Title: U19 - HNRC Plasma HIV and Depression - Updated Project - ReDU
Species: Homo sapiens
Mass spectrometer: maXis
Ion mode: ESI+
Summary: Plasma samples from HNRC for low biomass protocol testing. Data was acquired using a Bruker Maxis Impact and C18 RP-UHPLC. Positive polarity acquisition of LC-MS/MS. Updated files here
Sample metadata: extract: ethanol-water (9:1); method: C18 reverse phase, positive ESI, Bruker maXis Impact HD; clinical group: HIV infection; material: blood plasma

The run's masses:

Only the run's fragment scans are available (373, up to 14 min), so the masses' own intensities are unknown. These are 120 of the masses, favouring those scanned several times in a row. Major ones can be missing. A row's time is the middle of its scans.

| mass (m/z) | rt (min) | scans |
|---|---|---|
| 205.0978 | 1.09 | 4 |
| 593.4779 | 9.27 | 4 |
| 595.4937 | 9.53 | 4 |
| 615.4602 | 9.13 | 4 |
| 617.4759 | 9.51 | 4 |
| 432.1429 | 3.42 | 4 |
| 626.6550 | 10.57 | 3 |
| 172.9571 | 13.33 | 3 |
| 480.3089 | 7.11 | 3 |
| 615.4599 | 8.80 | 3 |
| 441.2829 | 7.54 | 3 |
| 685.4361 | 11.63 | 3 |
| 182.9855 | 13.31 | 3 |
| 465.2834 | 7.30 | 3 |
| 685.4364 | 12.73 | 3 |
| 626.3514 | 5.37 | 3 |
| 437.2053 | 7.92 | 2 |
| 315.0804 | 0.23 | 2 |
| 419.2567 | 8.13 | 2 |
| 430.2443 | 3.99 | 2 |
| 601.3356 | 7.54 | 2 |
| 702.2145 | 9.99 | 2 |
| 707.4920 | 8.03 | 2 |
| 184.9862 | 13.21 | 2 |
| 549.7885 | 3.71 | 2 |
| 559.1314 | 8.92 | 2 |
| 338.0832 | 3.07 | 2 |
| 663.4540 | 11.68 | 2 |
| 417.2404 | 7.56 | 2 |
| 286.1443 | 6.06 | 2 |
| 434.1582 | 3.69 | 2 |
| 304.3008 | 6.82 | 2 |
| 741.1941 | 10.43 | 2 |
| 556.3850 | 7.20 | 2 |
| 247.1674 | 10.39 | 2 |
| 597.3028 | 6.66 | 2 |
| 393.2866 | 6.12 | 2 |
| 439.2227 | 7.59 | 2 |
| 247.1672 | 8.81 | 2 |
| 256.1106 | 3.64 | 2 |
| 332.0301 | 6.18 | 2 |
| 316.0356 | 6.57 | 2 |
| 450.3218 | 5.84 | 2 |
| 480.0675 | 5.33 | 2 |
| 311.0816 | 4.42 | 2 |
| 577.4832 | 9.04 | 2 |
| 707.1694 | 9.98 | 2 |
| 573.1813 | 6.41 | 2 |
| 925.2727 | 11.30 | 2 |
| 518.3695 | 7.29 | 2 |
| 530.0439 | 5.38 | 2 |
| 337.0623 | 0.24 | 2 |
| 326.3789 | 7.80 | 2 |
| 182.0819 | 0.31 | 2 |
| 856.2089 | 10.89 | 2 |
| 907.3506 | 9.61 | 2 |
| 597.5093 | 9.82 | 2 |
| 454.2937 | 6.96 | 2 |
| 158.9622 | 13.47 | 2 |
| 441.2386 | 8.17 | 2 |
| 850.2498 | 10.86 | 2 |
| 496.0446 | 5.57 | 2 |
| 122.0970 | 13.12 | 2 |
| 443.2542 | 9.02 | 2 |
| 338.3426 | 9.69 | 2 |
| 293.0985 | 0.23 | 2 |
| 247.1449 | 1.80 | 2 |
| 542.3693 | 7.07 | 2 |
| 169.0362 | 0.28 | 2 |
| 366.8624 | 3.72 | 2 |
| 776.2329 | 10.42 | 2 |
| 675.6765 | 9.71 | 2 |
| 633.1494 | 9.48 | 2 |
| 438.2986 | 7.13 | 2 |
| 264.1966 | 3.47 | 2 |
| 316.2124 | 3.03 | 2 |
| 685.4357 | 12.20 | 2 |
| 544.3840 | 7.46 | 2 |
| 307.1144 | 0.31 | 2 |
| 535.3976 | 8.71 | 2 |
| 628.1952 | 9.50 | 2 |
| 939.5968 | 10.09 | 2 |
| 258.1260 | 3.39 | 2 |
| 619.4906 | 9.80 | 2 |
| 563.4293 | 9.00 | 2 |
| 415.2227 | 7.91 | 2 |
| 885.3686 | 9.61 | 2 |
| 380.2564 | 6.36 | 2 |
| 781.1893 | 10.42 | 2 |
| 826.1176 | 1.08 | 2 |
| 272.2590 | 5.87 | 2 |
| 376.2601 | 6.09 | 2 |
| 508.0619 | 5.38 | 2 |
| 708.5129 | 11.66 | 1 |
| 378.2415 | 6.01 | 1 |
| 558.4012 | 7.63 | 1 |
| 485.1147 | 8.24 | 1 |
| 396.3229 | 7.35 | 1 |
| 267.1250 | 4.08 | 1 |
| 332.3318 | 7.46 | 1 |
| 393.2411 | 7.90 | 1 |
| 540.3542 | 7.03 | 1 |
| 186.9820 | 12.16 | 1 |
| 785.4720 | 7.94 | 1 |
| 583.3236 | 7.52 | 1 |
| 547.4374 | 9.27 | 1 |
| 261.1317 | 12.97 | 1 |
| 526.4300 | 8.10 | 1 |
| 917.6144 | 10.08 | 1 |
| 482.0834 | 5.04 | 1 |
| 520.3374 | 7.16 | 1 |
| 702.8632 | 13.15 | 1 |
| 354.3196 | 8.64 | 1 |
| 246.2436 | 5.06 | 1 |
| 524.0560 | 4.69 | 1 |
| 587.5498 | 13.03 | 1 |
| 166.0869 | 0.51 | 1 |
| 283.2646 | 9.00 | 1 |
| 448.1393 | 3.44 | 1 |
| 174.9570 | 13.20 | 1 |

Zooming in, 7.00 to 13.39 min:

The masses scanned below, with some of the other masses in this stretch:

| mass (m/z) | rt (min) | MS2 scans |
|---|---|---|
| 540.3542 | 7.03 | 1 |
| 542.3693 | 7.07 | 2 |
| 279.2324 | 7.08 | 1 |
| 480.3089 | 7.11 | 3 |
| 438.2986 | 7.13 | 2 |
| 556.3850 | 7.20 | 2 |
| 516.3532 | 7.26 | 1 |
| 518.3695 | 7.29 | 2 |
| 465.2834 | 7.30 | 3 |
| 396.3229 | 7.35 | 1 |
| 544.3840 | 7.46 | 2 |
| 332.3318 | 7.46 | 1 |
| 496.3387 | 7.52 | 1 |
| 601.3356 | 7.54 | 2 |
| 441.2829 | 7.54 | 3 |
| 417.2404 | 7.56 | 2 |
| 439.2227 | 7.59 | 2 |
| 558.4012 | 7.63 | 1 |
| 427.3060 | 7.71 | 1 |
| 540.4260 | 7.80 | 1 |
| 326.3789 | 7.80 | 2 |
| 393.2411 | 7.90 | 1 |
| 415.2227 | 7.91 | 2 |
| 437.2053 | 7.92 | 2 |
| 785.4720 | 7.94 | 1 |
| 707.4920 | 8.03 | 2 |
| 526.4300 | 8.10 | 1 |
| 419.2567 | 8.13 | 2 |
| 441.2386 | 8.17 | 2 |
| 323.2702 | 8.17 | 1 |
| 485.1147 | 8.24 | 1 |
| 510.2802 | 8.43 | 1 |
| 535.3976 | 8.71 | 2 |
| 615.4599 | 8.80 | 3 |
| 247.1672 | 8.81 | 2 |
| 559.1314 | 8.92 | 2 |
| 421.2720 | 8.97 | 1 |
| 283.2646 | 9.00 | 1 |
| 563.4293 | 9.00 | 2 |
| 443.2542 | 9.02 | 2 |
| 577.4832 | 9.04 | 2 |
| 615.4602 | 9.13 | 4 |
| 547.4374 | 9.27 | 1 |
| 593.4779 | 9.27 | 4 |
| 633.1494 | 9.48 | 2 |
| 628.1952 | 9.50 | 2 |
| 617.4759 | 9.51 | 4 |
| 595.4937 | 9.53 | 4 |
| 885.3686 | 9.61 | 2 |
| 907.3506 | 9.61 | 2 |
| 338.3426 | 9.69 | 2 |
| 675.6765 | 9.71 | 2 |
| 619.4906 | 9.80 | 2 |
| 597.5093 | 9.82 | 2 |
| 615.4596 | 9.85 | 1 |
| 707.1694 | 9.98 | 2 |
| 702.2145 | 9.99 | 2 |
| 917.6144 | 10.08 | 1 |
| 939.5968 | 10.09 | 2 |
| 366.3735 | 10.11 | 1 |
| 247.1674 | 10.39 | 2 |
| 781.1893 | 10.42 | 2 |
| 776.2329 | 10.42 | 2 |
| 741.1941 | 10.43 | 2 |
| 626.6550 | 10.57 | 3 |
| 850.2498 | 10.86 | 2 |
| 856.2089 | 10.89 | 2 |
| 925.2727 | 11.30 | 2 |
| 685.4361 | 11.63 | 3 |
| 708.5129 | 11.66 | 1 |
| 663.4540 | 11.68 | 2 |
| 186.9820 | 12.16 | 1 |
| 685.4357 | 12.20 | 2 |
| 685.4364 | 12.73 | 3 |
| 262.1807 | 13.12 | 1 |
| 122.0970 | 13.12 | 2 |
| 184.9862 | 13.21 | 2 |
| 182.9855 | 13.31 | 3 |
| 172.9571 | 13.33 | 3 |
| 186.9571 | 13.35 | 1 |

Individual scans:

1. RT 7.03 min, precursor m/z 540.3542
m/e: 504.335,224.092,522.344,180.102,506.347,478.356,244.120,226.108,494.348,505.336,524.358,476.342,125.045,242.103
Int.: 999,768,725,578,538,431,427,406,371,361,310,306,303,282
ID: Ion formula probably C29H50NO8+. Estimated probability 0.86.
Peak assignments:
  125.045 C3H9O5+
  180.102 C10H14NO2+
  224.092 C11H14NO4+
  226.108 C11H16NO4+
  242.103 C11H16NO5+
  244.120 C11H18NO5+
  476.342 C28H46NO5+ (loss of CH2O2 + H2O)
  478.356 C28H48NO5+ (loss of CH2O3)
  494.348 C28H48NO6+ (loss of CH2O2)
  504.335 C29H46NO6+ (loss of 2 H2O)
  522.344 C29H48NO7+ (loss of H2O)

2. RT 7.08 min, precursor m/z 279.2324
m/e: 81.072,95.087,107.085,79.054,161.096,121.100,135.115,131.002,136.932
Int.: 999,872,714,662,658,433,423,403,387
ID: Ion formula C18H31O2+; adduct and structure open. This scan alone may not settle the call. Much of the strong signal is not assigned to this ion.

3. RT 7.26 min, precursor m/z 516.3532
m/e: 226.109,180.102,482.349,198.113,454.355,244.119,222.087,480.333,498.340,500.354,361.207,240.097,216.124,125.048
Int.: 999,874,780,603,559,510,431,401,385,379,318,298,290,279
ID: Ion formula probably C27H50NO8+. Estimated probability 0.54.
Peak assignments:
  125.048 C6H7NO2+•
  180.102 C10H14NO2+
  198.113 C10H16NO3+
  216.124 C10H18NO4+
  226.109 C11H16NO4+
  244.119 C11H18NO5+
  454.355 C26H48NO5+ (loss of CH2O3)
  480.333 C27H46NO6+ (loss of 2 H2O)

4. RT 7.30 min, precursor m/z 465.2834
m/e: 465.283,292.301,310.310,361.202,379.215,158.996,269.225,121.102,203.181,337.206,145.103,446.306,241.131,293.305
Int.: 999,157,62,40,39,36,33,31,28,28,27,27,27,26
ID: Low-mass fragments fit 145.103 C11H13+, 121.102 C9H13+. No confident formula. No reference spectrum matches.

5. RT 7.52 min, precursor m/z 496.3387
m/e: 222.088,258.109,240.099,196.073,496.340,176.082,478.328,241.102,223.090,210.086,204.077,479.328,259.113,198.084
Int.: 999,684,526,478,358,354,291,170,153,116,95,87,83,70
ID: Ion formula probably C24H51NO7P+. The call may need more than this one scan.

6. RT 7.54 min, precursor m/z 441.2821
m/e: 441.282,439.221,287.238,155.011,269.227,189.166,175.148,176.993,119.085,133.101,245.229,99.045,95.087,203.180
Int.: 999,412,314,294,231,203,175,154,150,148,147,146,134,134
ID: Low-mass fragments fit 95.087 C7H11+. No confident formula. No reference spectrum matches.

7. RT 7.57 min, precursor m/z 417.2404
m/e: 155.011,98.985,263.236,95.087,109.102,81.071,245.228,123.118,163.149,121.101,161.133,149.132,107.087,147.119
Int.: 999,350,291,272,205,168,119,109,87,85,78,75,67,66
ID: Ion formula probably C21H38O6P+. Estimated probability 0.64.
Possible structures for C21H37O6P [M+H]+ (probability):
  CPA(18:2(9Z,12Z)/0:0), CCCCCC=CCC=CCCCCCCCC(=O)OCC1COP(=O)(O)O1 (0.43)
  none of these (0.57)
Peak assignments:
  81.071 C6H9+
  95.087 C7H11+
  98.985 H4O4P+
  107.087 C8H11+
  109.102 C8H13+
  121.101 C9H13+
  123.118 C9H15+
  147.119 C11H15+
  155.011 C3H8O5P+
  161.133 C12H17+
  163.149 C12H19+
  245.228 C18H29+ (loss of C3H9O6P)

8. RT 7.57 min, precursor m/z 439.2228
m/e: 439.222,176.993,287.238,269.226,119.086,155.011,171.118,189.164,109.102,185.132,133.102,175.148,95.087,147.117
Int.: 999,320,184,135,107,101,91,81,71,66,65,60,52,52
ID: Low-mass fragments fit 171.118 C13H15+, 133.102 C10H13+, 119.086 C9H11+, 109.102 C8H13+, 95.087 C7H11+. Ranked ion formulas (unconfirmed): C21H37NaO6P+, score 0.29. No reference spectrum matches.

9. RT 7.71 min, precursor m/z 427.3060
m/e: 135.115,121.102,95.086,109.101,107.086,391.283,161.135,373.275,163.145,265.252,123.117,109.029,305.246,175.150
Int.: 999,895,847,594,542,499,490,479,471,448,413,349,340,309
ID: Ion formula probably C24H43O6+. Estimated probability 0.54.
Peak assignments:
  95.086 C7H11+
  107.086 C8H11+
  109.029 C6H5O2+
  109.101 C8H13+
  121.102 C9H13+
  123.117 C9H15+
  175.150 C13H19+
  265.252 C18H33O+ (loss of C6H10O5)
  373.275 C24H37O3+ (loss of 3 H2O)

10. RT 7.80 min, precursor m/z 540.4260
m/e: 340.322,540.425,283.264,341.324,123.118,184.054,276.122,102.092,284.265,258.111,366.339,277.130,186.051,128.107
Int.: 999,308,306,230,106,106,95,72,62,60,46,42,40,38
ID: C31H58NO6+; most likely C31H57NO6 as [M+H]+. No structure assigned. Estimated probability 0.80. Class: Fatty Acyls.
Possible structures for C31H57NO6 [M+H]+ (probability):
  CCCCCCCCCCCCCCCC(=O)OCCN1C(C)(C)CC(OC(=O)CCC(=O)O)CC1(C)C (in silico) (0.23)
  none of these (0.77)
Peak assignments:
  102.092 C5H12NO+
  123.118 C9H15+
  184.054 C12H8O2+•
  283.264 C18H35O2+
  340.322 C21H42NO2+
  366.339 C23H44NO2+ (loss of C8H14O4)
  540.425 precursor

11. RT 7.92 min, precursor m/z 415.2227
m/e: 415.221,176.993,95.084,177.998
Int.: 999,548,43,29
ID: Likely CPA(16:0/0:0), CCCCCCCCCCCCCCCC(=O)OCC1COP(=O)(O)O1 or a close isomer (C19H37O6P, [M+Na]+). Estimated probability 0.76.
Peak assignments:
  176.993 C3H7NaO5P+
  415.221 precursor

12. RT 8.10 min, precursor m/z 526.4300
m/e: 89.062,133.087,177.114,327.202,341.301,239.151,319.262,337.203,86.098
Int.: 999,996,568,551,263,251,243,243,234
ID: C27H60NO8+; most likely C27H56O8 as [M+NH4]+. No structure assigned. Estimated probability 0.95. Class: Organooxygen compounds.
Possible structures for C27H56O8 [M+NH4]+ (probability):
  CCCCCCCCCCCCCOCCOCCOCCOCCOCCOCCOCCO (0.19)
  CCCCCCCCCCCC(C)OCCOCCOCCOCCOCCOCCOCCO (in silico) (0.10)
  none of these (0.71)
Peak assignments:
  239.151 C10H23O6+
  327.202 C14H31O8+ (loss of C13H29N)

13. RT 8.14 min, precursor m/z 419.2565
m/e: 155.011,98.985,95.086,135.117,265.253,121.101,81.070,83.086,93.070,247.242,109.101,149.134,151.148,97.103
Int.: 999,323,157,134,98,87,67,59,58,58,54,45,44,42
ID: [M+H]+ of C21H39O6P; a weak lead is CPA(18:1(9Z)/0:0), CCCCCCCCC=CCCCCCCCC(=O)OCC1COP(=O)(O)O1 or something close to it. Estimated probability 0.50.
Peak assignments:
  81.070 C6H9+
  83.086 C6H11+
  93.070 C7H9+
  95.086 C7H11+
  97.103 C7H13+
  98.985 H4O4P+
  109.101 C8H13+
  121.101 C9H13+
  135.117 C10H15+
  149.134 C11H17+
  151.148 C11H19+
  155.011 C3H8O5P+
  247.242 C18H31+ (loss of C3H9O6P)
  265.253 C18H33O+ (loss of C3H7O5P)

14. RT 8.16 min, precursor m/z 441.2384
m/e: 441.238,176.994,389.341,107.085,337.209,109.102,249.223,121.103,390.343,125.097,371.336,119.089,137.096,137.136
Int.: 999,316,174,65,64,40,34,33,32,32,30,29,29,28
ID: Elutes with scan 13, and together they fit one molecule, C21H39O6P, as [M+H]+ there and [M+Na]+ here. That would make the ion C21H39NaO6P+.
Possible structures for C21H39O6P [M+Na]+ (probability):
  CPA(18:1(9Z)/0:0), CCCCCCCCC=CCCCCCCCC(=O)OCC1COP(=O)(O)O1 (0.33)
  none of these (0.67)
Peak assignments:
  107.085 C8H11+
  109.102 C8H13+
  121.103 C9H13+
  125.097 C8H13O+
  137.096 C9H13O+
  176.994 C3H7NaO5P+
  249.223 C17H29O+ (loss of C4H10NaO5P)
  441.238 precursor

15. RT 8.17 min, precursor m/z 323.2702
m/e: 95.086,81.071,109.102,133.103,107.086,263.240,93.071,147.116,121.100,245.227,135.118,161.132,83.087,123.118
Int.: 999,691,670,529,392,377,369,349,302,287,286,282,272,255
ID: Low-mass fragments fit 135.118 C10H15+, 133.103 C10H13+, 123.118 C9H15+, 109.102 C8H13+, 107.086 C8H11+, 95.086 C7H11+, 93.071 C7H9+, 83.087 C6H11+, 81.071 C6H9+. Ranked ion formulas (unconfirmed): C19H35N2O2+, score 0.30. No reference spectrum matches.

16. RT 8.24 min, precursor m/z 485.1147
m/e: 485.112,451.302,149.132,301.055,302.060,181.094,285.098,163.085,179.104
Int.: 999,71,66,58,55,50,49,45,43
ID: Ion formula probably C23H21F3N2NaO3S+. This ion alone may not settle the call. Estimated probability 0.83.
Peak assignments:
  149.132 C11H17+
  163.085 C7H12N2NaO+
  285.098 C14H18FO3S+
  301.055 C17H8F2N2Na+ (loss of C6H13FO3S)
  485.112 precursor

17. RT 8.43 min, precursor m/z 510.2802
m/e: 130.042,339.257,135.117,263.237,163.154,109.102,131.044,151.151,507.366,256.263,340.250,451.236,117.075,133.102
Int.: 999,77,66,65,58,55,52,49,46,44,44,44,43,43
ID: Low-mass fragments fit 135.117 C10H15+, 109.102 C8H13+. No confident formula. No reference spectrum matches.

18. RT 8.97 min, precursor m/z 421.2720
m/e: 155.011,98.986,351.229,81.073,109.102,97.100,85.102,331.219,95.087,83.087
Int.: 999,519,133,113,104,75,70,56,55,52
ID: C21H42O6P+; most likely C21H41O6P as [M+H]+. No structure assigned. Estimated probability 0.74.
Peak assignments:
  83.087 C6H11+
  85.102 C6H13+
  109.102 C8H13+
  155.011 C3H8O5P+

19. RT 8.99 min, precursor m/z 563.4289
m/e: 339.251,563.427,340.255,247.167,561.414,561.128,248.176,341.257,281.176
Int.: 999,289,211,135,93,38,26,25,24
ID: Ion formula probably C32H60NaO6+. Estimated probability 0.59.
Peak assignments:
  247.167 C14H24NaO2+
  339.251 C18H36NaO4+
  563.427 precursor

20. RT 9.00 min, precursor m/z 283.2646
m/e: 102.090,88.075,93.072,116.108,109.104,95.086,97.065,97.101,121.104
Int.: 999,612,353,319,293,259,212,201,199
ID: Ion formula probably C18H35O2+. Much of the strong signal is not assigned to this ion.

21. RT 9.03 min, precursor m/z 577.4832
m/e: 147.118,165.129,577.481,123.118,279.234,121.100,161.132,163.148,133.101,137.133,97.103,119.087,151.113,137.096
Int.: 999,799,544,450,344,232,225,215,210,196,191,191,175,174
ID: Ion formula probably C36H65O5+. This scan alone may not settle the call. Estimated probability 0.75.
Peak assignments:
  119.087 C9H11+
  123.118 C9H15+
  133.101 C10H13+
  137.096 C9H13O+
  137.133 C10H17+
  147.118 C11H15+
  151.113 C10H15O+
  161.132 C12H17+
  165.129 C11H17O+
  279.234 C18H31O2+
  577.481 precursor

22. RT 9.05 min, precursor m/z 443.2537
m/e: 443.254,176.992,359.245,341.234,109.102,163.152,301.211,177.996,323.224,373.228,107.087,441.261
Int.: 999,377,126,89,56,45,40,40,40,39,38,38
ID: Elutes with scan 18, and the two masses fit one molecule, C21H41O6P, as [M+H]+ there and [M+Na]+ here. Tentatively the lipid LPA O-18:2 (C21H41O6P, [M+Na]+). This scan alone may not settle the call. Estimated probability 0.50.
Peak assignments:
  109.102 C8H13+
  176.992 C3H7NaO5P+
  443.254 precursor

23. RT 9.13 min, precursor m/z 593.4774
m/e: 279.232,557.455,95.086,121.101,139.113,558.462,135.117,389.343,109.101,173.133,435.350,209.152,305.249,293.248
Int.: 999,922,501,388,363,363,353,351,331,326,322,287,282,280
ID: Ion formula probably C36H65O6+. Estimated probability 0.78.
Peak assignments:
  95.086 C7H11+
  121.101 C9H13+
  135.117 C10H15+
  139.113 C9H15O+
  173.133 C13H17+
  279.232 C18H31O2+
  293.248 C19H33O2+
  305.249 C20H33O2+
  389.343 C26H45O2+
  435.350 C27H47O4+ (loss of C9H18O2)

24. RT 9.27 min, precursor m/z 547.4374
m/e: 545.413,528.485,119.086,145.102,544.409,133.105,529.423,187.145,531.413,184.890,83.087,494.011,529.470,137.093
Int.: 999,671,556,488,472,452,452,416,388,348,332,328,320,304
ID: Ion formula probably C34H59O5+.

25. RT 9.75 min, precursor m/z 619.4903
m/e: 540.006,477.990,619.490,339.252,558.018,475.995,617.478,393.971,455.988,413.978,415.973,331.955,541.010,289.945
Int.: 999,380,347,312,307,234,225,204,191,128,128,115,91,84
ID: Ion formula probably C36H68NaO6+. This ion alone may not settle the call. Much of the strong signal is not assigned to this ion.

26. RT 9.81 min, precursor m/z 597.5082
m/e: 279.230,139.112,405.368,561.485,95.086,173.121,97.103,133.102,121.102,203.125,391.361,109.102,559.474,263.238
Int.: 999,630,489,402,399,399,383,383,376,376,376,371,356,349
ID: Ion formula probably C36H69O6+. This scan alone may not settle the call.

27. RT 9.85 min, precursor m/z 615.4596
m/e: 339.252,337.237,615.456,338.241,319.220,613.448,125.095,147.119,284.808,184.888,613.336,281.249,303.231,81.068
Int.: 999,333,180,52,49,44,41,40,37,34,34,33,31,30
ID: Ion formula probably C36H64NaO6+. The call may need more than this one scan. Estimated probability 0.57.
Peak assignments:
  125.095 C6H14NaO+
  147.119 C11H15+
  337.237 C18H34NaO4+
  339.252 C18H36NaO4+
  615.456 precursor

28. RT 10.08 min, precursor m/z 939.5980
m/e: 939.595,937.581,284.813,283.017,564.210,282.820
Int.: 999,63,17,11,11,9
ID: Ion formula probably C56H84NaO10+. This ion alone may not settle the call.

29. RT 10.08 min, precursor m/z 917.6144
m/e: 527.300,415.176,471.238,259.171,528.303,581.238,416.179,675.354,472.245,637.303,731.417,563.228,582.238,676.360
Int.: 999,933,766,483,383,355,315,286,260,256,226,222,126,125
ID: Likely CC(C)(C)c1cc(CCC(=O)OCC(CO)(COC(=O)CCc2cc(C(C)(C)C)c(O)c(C(C)(C)C)c2)COC(=O)CCc2cc(C(C)(C)C)c(O)c(C(C)(C)C)c2)cc(C(C)(C)C)c1O (C56H84O10, [M+H]+). Estimated probability 0.72.
Possible structures for C56H84O10 [M+H]+ (probability):
  CC(C)(C)c1cc(CCC(=O)OCC(CO)(COC(=O)CCc2cc(C(C)(C)C)c(O)c(C(C)(C)C)c2)COC(=O)CCc2cc(C(C)(C)C)c(O)c(C(C)(C)C)c2)cc(C(C)(C)C)c1O (0.72)
  none of these (0.28)
Peak assignments:
  259.171 C17H23O2+
  415.176 C23H27O7+
  471.238 C27H35O7+
  527.300 C31H43O7+
  563.228 C32H35O9+
  581.238 C32H37O10+
  637.303 C36H45O10+
  675.354 C40H51O9+
  731.417 C44H59O9+ (loss of C12H26O)

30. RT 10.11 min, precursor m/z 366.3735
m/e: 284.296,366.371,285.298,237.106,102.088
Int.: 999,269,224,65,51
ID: Likely N-cyclohexyloctadecanamide, CCCCCCCCCCCCCCCCCC(=O)NC1CCCCC1 or a close isomer (C24H47NO, [M+H]+). Estimated probability 0.78. Class: Fatty Acyls.
Peak assignments:
  284.296 C18H38NO+ (loss of C6H10)
  366.371 precursor

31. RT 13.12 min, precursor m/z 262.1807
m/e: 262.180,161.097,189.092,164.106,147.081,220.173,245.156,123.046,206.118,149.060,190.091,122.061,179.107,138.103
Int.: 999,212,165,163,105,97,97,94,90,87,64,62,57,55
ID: Ion formula C16H24NO2+; adduct and structure open.

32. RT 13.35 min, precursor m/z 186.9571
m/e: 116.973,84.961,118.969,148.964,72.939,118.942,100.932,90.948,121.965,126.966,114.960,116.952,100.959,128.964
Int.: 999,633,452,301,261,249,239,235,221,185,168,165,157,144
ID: Reads as inorganic or metal-containing ion. Estimated probability 0.80.

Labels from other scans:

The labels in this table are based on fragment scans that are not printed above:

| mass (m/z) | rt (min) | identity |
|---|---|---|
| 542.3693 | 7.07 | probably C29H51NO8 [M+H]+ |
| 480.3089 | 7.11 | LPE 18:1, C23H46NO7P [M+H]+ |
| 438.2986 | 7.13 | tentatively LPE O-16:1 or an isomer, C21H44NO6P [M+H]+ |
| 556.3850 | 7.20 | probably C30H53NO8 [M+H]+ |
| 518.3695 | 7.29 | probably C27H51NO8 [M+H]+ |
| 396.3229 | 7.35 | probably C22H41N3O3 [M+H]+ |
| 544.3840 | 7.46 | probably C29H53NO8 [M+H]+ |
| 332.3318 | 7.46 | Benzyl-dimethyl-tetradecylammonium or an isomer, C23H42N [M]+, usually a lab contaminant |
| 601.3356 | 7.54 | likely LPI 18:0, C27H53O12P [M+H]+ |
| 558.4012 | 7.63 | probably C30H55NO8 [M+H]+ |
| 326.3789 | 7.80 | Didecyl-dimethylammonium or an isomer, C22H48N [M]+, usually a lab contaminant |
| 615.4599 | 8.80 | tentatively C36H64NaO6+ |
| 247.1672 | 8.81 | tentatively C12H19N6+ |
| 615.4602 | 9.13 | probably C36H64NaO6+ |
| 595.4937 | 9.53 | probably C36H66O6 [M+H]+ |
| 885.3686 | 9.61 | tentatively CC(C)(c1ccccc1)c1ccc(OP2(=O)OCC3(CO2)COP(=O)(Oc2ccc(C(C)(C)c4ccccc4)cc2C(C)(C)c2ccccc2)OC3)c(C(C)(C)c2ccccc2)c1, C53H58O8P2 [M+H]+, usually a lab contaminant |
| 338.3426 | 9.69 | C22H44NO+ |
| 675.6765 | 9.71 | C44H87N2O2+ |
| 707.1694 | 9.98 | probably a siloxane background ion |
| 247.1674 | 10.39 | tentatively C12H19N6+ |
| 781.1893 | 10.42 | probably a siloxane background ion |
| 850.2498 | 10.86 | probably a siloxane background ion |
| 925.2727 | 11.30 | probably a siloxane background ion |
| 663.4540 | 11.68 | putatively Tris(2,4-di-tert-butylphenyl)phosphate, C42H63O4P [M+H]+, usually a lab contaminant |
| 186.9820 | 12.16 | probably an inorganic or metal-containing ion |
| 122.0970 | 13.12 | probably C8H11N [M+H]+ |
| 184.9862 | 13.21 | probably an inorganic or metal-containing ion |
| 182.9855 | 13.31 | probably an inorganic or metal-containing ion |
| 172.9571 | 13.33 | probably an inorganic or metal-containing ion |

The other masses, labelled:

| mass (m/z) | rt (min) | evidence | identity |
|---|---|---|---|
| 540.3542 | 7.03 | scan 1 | tentatively C29H50NO8+ |
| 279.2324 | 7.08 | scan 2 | probably C18H31O2+ (the spectrum may be mixed) |
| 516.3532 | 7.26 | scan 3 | tentatively C27H50NO8+ |
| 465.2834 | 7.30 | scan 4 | unknown |
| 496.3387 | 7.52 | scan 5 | tentatively C24H51NO7P+ |
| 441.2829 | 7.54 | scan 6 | unknown |
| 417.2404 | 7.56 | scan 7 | tentatively C21H38O6P+ |
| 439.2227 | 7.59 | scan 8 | unknown |
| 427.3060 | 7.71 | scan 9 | tentatively C24H43O6+ |
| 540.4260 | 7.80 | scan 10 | probably C31H57NO6 [M+H]+ |
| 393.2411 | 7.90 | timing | probably [M+H]+ of the molecule that gives 415.2227 (likely CPA(16:0/0:0) or an isomer) |
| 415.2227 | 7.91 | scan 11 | likely CPA(16:0/0:0) or an isomer, C19H37O6P [M+Na]+ |
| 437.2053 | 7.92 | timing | probably [M+2Na-H]+ of the molecule that gives 415.2227 (likely CPA(16:0/0:0) or an isomer) |
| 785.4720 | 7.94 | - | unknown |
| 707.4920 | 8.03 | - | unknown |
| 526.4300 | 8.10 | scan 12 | probably C27H56O8 [M+NH4]+ |
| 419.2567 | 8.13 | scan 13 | tentatively CPA(18:1(9Z)/0:0) or an isomer, C21H39O6P [M+H]+ |
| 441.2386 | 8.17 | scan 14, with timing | probably [M+Na]+ of the molecule that gives 419.2567 (tentatively CPA(18:1(9Z)/0:0) or an isomer) |
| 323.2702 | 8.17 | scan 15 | unknown |
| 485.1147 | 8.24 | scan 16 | tentatively C23H21F3N2NaO3S+ |
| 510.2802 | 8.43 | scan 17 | unknown |
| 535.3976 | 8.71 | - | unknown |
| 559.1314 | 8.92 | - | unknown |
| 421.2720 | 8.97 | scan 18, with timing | probably [M+H]+ of the molecule that gives 443.2542 (tentatively LPA O-18:2) |
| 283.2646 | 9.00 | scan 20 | tentatively C18H35O2+ (the spectrum may be mixed) |
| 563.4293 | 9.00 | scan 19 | tentatively C32H60NaO6+ |
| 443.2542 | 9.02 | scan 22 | tentatively LPA O-18:2, C21H41O6P [M+Na]+ |
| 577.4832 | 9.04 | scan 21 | tentatively C36H65O5+ |
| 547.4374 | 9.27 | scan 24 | tentatively C34H59O5+ |
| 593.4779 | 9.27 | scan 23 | tentatively C36H65O6+ |
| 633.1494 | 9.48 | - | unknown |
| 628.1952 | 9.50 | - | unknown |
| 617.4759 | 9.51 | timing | probably [M+Na]+ of the molecule that gives 595.4937 (C36H66O6) |
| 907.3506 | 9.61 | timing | probably [M+Na]+ of the molecule that gives 885.3686 (C53H58O8P2), usually a lab contaminant |
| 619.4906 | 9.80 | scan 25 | tentatively C36H68NaO6+ (the spectrum may be mixed) |
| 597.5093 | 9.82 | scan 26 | tentatively C36H69O6+ |
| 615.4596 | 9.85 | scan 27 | tentatively C36H64NaO6+ |
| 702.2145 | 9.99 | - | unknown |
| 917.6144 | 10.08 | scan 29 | likely CC(C)(C)c1cc(CCC(=O)OCC(CO)(COC(=O)CCc2cc(C(C)(C)C)c(O)c(C(C)(C)C)c2)COC(=O)CCc2cc(C(C)(C)C)c(O)c(C(C)(C)C)c2)cc(C(C)(C)C)c1O, C56H84O10 [M+H]+, usually a lab contaminant |
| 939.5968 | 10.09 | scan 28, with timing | probably [M+Na]+ of the molecule that gives 917.6144 (C56H84O10), usually a lab contaminant |
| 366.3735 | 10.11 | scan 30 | likely N-cyclohexyloctadecanamide or an isomer, C24H47NO [M+H]+, usually a lab contaminant |
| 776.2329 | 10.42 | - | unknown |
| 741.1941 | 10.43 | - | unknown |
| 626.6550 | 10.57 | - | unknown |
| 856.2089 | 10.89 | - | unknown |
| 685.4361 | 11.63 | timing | probably [M+Na]+ of the molecule that gives 663.4540 (putatively Tris(2,4-di-tert-butylphenyl)phosphate), usually a lab contaminant |
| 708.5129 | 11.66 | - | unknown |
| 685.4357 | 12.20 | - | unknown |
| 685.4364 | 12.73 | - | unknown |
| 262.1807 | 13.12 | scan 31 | probably C16H24NO2+ |
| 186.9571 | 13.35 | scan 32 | probably an inorganic or metal-containing ion |

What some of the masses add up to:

- At 7.91 min, 3 masses probably come from one molecule, likely CPA(16:0/0:0) or an isomer (C19H37O6P): 415.2227 [M+Na]+, 393.2411 [M+H]+ and 437.2053 [M+2Na-H]+.
- At 8.13 min, 2 masses probably come from one molecule, tentatively CPA(18:1(9Z)/0:0) or an isomer (C21H39O6P): 419.2567 [M+H]+ and 441.2386 [M+Na]+.
- At 9.02 min, 2 masses probably come from one molecule, tentatively LPA O-18:2 (C21H41O6P): 443.2542 [M+Na]+ and 421.2720 [M+H]+.
- At 9.53 min, 2 masses probably come from one molecule, C36H66O6: 595.4937 [M+H]+ and 617.4759 [M+Na]+.
- At 9.61 min, 2 masses probably come from one molecule, tentatively CC(C)(c1ccccc1)c1ccc(OP2(=O)OCC3(CO2)COP(=O)(Oc2ccc(C(C)(C)c4ccccc4)cc2C(C)(C)c2ccccc2)OC3)c(C(C)(C)c2ccccc2)c1 (C53H58O8P2), usually a lab contaminant: 885.3686 [M+H]+ and 907.3506 [M+Na]+.
- At 10.08 min, 2 masses probably come from one molecule, likely CC(C)(C)c1cc(CCC(=O)OCC(CO)(COC(=O)CCc2cc(C(C)(C)C)c(O)c(C(C)(C)C)c2)COC(=O)CCc2cc(C(C)(C)C)c(O)c(C(C)(C)C)c2)cc(C(C)(C)C)c1O (C56H84O10), usually a lab contaminant: 917.6144 [M+H]+ and 939.5968 [M+Na]+.
- At 11.68 min, 2 masses probably come from one molecule, putatively Tris(2,4-di-tert-butylphenyl)phosphate (C42H63O4P), usually a lab contaminant: 663.4540 [M+H]+ and 685.4361 [M+Na]+.